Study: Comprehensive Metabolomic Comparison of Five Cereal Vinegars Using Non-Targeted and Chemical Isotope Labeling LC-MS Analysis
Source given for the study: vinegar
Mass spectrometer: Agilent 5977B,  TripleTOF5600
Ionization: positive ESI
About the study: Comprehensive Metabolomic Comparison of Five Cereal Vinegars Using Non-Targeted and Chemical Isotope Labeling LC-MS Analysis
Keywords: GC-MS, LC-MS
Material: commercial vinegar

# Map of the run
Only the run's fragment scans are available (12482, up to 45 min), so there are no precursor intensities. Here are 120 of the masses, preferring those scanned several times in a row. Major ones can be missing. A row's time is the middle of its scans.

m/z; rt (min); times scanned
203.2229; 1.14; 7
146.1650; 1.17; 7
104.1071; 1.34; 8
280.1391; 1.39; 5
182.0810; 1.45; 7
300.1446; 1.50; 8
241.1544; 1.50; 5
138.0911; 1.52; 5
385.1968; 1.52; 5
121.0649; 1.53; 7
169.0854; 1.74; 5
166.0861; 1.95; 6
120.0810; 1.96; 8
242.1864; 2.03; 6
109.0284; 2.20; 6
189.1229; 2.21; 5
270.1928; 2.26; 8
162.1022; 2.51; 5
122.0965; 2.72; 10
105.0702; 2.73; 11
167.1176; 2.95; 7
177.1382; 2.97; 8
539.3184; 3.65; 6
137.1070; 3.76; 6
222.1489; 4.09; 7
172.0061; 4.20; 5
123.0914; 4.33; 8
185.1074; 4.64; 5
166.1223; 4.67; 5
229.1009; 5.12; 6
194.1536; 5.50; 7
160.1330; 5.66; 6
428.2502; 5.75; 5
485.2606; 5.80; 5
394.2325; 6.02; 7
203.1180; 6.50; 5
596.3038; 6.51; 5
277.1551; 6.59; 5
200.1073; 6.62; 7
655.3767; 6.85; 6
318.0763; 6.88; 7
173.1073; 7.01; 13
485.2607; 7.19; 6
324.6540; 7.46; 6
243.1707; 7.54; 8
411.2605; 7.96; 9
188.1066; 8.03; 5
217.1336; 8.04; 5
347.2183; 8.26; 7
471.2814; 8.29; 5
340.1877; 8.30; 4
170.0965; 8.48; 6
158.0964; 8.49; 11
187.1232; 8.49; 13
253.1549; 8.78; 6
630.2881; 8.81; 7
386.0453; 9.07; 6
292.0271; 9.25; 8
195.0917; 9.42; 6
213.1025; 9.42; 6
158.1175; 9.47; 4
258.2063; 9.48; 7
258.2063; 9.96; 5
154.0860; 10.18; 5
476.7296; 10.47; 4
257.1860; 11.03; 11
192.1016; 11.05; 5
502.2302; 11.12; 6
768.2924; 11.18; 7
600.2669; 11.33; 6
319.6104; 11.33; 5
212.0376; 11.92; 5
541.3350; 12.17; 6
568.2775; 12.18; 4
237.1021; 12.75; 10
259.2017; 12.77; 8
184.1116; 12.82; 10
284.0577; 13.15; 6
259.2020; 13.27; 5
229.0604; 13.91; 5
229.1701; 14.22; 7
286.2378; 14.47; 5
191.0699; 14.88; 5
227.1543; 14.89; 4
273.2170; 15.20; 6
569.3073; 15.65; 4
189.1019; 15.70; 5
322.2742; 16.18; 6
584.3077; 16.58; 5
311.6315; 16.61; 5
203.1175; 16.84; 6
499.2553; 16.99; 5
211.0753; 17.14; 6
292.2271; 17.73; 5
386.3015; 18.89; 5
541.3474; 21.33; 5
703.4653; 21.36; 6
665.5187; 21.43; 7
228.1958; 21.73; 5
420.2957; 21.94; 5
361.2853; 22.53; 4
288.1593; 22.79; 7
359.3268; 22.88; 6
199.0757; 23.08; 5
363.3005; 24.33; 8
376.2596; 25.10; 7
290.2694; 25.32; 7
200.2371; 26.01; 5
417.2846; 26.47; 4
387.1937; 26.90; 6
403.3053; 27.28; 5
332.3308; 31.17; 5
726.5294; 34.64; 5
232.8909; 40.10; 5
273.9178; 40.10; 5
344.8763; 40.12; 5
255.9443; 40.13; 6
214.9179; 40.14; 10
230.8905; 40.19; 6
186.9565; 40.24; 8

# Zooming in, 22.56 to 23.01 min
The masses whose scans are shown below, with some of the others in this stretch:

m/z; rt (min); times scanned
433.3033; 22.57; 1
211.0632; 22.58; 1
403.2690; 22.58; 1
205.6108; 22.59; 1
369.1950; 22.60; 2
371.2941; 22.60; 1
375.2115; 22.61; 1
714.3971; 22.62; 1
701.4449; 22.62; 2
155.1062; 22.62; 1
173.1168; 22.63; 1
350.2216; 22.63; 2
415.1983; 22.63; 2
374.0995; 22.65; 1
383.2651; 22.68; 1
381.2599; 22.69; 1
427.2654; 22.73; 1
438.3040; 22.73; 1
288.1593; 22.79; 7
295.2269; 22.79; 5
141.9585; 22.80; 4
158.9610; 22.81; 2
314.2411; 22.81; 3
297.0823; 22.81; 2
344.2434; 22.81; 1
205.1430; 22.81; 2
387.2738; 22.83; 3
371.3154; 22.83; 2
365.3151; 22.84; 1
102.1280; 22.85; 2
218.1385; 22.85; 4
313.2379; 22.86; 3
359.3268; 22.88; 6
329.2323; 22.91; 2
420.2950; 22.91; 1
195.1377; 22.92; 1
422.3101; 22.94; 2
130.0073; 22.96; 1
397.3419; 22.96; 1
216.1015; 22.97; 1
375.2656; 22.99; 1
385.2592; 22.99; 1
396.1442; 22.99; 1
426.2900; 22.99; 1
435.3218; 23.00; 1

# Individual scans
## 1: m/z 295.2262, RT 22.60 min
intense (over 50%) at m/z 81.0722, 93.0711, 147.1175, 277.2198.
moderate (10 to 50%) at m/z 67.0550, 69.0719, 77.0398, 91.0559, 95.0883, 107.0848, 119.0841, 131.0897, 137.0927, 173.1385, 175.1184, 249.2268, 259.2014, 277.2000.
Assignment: The ion is C18H31O3+. Much of the strong signal is not assigned to this ion.

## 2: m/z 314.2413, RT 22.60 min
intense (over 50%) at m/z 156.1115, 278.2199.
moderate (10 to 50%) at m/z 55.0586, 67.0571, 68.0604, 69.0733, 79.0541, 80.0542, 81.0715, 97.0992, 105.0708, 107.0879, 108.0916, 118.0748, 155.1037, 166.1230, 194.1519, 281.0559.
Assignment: Precursor loses 2 H2O to 278.2199. Fragments with one fitting formula: 105.0708 C8H9+, 79.0541 C6H7+.

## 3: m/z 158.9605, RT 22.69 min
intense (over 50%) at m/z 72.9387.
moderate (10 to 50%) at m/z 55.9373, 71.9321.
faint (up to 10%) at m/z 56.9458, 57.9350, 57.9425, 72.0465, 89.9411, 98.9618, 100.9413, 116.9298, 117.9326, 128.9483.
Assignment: Likely inorganic or metal-containing ion.

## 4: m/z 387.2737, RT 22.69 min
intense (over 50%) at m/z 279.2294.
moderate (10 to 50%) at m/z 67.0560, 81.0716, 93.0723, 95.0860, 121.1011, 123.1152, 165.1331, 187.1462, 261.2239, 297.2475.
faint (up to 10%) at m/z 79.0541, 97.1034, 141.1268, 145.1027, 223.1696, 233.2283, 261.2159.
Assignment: Fragments with one fitting formula: 145.1027 C11H13+, 121.1011 C9H13+, 95.0860 C7H11+, 79.0541 C6H7+.

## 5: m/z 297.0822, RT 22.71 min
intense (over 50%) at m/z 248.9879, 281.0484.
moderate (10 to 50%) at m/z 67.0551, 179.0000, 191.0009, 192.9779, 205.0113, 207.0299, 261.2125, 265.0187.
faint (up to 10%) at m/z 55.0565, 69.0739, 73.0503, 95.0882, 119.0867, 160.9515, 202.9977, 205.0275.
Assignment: Likely siloxane background ion.

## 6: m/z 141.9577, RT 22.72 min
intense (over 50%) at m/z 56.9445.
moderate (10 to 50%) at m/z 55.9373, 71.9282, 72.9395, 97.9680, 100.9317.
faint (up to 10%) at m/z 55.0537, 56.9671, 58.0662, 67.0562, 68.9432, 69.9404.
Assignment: Likely inorganic or metal-containing ion.

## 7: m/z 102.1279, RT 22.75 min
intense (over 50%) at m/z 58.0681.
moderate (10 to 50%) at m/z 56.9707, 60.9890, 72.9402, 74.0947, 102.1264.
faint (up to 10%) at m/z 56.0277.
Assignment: Best ion formula, uncertain: C6H16N+. Much of the strong signal is not assigned to this ion.

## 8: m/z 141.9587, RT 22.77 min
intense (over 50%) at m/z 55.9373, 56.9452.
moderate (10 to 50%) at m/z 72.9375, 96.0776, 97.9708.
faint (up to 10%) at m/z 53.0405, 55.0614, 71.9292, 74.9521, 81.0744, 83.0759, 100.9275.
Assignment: Likely inorganic or metal-containing ion.

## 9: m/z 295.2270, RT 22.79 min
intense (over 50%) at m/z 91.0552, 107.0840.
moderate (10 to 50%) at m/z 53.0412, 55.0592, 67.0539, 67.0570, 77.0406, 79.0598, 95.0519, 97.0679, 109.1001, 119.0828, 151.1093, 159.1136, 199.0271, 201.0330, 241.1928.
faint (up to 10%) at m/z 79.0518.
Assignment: The ion is C18H31O3+. Much of the strong signal is not assigned to this ion.

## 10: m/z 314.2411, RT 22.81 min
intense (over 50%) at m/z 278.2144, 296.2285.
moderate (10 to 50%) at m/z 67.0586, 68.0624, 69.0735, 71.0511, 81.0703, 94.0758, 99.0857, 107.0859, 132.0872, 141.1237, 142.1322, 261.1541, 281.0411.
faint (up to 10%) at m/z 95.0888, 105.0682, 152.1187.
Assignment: Fragments with one fitting formula: 107.0859 C8H11+, 81.0703 C6H9+.

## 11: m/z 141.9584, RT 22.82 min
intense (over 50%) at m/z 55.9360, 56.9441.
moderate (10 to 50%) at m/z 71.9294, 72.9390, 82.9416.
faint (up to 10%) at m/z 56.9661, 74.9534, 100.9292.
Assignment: Likely inorganic or metal-containing ion.

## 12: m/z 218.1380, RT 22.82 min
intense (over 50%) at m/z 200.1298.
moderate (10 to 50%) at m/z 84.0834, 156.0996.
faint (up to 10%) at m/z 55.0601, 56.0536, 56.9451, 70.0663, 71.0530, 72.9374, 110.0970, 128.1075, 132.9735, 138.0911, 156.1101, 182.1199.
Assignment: Best ion formula, uncertain: C10H20NO4+. The call may need more than this one scan.
Annotated peaks: 70.0663 C4H8N+; 110.0970 C7H12N+; 128.1075 C7H14NO+ (C3H6O3 lost); 200.1298 C10H18NO3+ (H2O lost)

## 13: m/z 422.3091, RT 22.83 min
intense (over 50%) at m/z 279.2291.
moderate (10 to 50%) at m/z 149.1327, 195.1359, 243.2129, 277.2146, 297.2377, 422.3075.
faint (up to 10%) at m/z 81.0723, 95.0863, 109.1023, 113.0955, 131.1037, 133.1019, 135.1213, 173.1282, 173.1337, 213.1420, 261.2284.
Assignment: Fragments with one fitting formula: 173.1337 C13H17+, 149.1327 C11H17+, 133.1019 C10H13+.

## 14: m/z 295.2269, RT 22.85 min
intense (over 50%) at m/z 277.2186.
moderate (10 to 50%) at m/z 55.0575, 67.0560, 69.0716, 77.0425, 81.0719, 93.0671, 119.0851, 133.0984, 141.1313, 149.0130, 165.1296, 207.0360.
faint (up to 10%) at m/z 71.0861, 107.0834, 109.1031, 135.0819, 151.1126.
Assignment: The ion is C18H31O3+. Much of the strong signal is not assigned to this ion.

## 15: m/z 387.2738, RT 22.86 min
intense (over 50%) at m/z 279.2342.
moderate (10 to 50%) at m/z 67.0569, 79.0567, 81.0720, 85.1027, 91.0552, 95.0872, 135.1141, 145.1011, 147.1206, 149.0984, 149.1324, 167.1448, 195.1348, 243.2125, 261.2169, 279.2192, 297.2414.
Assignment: Fragments with one fitting formula: 149.1324 C11H17+, 145.1011 C11H13+, 91.0552 C7H7+.

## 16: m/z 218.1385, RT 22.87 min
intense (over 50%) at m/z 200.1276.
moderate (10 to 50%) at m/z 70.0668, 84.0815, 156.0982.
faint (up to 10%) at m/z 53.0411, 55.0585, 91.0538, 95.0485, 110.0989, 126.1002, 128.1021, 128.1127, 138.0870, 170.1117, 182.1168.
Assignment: Best ion formula, uncertain: C10H20NO4+. The call may need more than this one scan.
Annotated peaks: 84.0815 C5H10N+; 95.0485 C6H7O+; 182.1168 C10H16NO2+ (2 H2O lost); 200.1276 C10H18NO3+ (H2O lost)

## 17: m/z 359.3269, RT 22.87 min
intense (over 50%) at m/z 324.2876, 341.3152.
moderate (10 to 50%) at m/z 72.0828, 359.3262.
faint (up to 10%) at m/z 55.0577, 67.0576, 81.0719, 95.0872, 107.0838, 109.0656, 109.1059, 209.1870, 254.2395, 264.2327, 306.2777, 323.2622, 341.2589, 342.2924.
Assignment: Best ion formula, uncertain: C20H43N2O3+. The call may need more than this one scan.

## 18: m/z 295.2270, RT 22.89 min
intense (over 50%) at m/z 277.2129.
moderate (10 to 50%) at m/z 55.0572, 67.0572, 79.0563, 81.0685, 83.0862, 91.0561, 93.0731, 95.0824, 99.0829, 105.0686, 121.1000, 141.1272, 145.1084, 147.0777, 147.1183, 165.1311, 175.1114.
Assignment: The ion is C18H31O3+. Much of the strong signal is not assigned to this ion.

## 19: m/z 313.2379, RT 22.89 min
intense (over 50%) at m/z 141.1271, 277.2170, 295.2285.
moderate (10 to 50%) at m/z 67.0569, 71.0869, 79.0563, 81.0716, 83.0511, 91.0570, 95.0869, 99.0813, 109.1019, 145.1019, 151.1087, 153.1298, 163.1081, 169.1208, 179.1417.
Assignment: The ion is C18H33O4+. A better scan would help confirm this.
Annotated peaks: 95.0869 C7H11+; 99.0813 C6H11O+; 109.1019 C8H13+; 141.1271 C9H17O+; 145.1019 C11H13+; 277.2170 C18H29O2+ (2 H2O lost); 295.2285 C18H31O3+ (H2O lost)

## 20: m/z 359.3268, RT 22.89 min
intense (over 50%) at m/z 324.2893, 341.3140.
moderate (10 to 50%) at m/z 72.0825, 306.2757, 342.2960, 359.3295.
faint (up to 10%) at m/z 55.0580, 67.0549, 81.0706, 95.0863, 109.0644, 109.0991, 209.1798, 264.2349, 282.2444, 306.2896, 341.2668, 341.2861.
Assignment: Best ion formula, uncertain: C20H43N2O3+. The call may need more than this one scan.

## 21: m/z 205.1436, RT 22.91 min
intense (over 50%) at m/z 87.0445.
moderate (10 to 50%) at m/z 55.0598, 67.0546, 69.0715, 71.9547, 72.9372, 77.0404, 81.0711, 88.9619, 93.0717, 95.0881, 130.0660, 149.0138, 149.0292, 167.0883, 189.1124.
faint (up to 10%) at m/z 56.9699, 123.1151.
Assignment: Best ion formula, uncertain: C10H21O4+. Much of the strong signal is not assigned to this ion.

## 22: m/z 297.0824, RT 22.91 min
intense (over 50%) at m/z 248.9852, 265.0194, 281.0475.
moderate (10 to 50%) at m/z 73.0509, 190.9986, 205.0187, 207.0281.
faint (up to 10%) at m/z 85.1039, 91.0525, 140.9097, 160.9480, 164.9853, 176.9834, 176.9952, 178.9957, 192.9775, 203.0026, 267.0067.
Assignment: Likely siloxane background ion.

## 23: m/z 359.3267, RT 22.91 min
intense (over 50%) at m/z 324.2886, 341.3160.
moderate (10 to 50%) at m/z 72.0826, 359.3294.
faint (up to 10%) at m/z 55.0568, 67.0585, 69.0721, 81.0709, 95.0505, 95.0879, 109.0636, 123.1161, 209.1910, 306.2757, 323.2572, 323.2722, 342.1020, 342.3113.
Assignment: Ion C20H43N2O3+, likely [M+H]+ of C20H42N2O3; structure open.
Annotated peaks: 81.0709 C6H9+; 324.2886 C20H38NO2+ (H2O + NH3 lost); 341.3160 C20H41N2O2+ (H2O lost); 359.3294 C20H43N2O3+ precursor
Possible structures for C20H42N2O3 [M+H]+ (probability): NCCCCNC(=O)CCCCCCCCC(O)CCCCCCO (in silico): 8%; NCCCCNC(=O)CCCCCCCC(O)CCCCCCCO (in silico): 7%; something else: 85%

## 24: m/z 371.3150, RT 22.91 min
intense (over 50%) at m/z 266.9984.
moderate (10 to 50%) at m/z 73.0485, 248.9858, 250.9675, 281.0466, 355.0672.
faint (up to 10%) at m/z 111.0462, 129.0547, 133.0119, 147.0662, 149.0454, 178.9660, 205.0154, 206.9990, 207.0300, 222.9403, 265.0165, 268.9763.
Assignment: Likely siloxane background ion.

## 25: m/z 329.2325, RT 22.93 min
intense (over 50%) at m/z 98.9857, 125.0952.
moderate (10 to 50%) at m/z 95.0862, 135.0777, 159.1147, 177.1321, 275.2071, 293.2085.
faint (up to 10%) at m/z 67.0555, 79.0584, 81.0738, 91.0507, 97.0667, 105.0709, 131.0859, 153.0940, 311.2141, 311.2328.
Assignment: The ion is C18H33O5+. Much of the strong signal is not assigned to this ion.

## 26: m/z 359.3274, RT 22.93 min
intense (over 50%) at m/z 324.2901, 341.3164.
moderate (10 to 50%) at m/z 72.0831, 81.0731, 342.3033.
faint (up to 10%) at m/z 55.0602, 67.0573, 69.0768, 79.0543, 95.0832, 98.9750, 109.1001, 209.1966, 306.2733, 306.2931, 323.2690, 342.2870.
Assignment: Precursor loses NH3 to 342.3033, H2O to 341.3164, H2O + NH3 to 324.2901. Ranked ion formulas (unconfirmed): C20H43N2O3+ 0.90. The first would be C20H42N2O3 as [M+H]+. Assuming C20H43N2O3+: peaks explained: 342.3033 C20H40NO3+, 341.3164 C20H41N2O2+, 324.2901 C20H38NO2+.

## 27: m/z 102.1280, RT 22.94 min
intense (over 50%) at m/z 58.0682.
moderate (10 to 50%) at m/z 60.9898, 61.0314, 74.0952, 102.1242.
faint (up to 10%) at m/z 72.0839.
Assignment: The ion is C6H16N+. Much of the strong signal is not assigned to this ion.

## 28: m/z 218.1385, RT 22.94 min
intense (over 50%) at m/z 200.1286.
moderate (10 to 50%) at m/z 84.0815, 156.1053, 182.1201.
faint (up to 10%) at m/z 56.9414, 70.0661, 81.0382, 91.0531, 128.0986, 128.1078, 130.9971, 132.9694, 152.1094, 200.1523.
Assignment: Best ion formula, uncertain: C10H20NO4+. The call may need more than this one scan.
Annotated peaks: 84.0815 C5H10N+; 128.1078 C7H14NO+ (C3H6O3 lost); 200.1286 C10H18NO3+ (H2O lost)

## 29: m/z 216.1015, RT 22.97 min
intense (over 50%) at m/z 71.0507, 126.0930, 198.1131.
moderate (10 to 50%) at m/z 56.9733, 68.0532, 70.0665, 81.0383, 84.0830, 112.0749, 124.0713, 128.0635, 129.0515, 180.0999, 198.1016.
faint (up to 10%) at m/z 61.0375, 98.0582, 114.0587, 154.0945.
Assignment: Best ion formula, uncertain: C13H14NO2+. This ion alone may not settle the call. Much of the strong signal is not assigned to this ion.

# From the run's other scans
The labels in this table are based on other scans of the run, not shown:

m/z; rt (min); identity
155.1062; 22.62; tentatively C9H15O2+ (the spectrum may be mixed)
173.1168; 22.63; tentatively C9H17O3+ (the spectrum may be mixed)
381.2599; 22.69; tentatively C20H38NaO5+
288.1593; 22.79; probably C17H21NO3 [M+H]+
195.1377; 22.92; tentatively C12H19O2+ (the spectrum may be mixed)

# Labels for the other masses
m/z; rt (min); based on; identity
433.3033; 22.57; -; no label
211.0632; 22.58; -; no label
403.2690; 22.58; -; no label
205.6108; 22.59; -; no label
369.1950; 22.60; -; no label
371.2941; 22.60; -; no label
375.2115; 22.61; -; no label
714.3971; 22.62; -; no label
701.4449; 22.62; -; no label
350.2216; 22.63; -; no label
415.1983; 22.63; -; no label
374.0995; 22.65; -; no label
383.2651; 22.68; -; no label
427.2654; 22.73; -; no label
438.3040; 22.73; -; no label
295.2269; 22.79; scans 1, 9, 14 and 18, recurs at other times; probably C18H31O3+ (the spectrum may be mixed) (perhaps background, or a peak's tail)
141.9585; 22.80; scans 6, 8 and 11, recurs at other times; probably an inorganic or metal-containing ion (perhaps background, or a peak's tail)
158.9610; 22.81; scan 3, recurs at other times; probably an inorganic or metal-containing ion (perhaps background, or a peak's tail)
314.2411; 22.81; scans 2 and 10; no label
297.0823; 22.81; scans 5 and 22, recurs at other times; probably a siloxane background ion (perhaps background, or a peak's tail)
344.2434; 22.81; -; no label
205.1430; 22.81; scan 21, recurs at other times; tentatively C10H21O4+ (the spectrum may be mixed) (perhaps background, or a peak's tail)
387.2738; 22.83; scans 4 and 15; no label
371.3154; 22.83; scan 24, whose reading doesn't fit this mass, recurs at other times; no label (perhaps background, or a peak's tail)
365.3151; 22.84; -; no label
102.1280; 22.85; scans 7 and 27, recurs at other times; tentatively C6H16N+ (the spectrum may be mixed) (perhaps background, or a peak's tail)
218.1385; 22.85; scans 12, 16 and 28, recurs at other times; tentatively C10H20NO4+ (perhaps background, or a peak's tail)
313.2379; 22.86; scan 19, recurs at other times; probably C18H33O4+ (perhaps background, or a peak's tail)
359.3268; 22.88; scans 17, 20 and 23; probably C20H42N2O3 [M+H]+
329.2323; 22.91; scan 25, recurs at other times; probably C18H33O5+ (the spectrum may be mixed) (perhaps background, or a peak's tail)
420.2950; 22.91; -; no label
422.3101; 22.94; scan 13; no label
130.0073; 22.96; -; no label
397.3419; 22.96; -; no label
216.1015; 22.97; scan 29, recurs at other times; tentatively C13H14NO2+ (the spectrum may be mixed) (perhaps background, or a peak's tail)
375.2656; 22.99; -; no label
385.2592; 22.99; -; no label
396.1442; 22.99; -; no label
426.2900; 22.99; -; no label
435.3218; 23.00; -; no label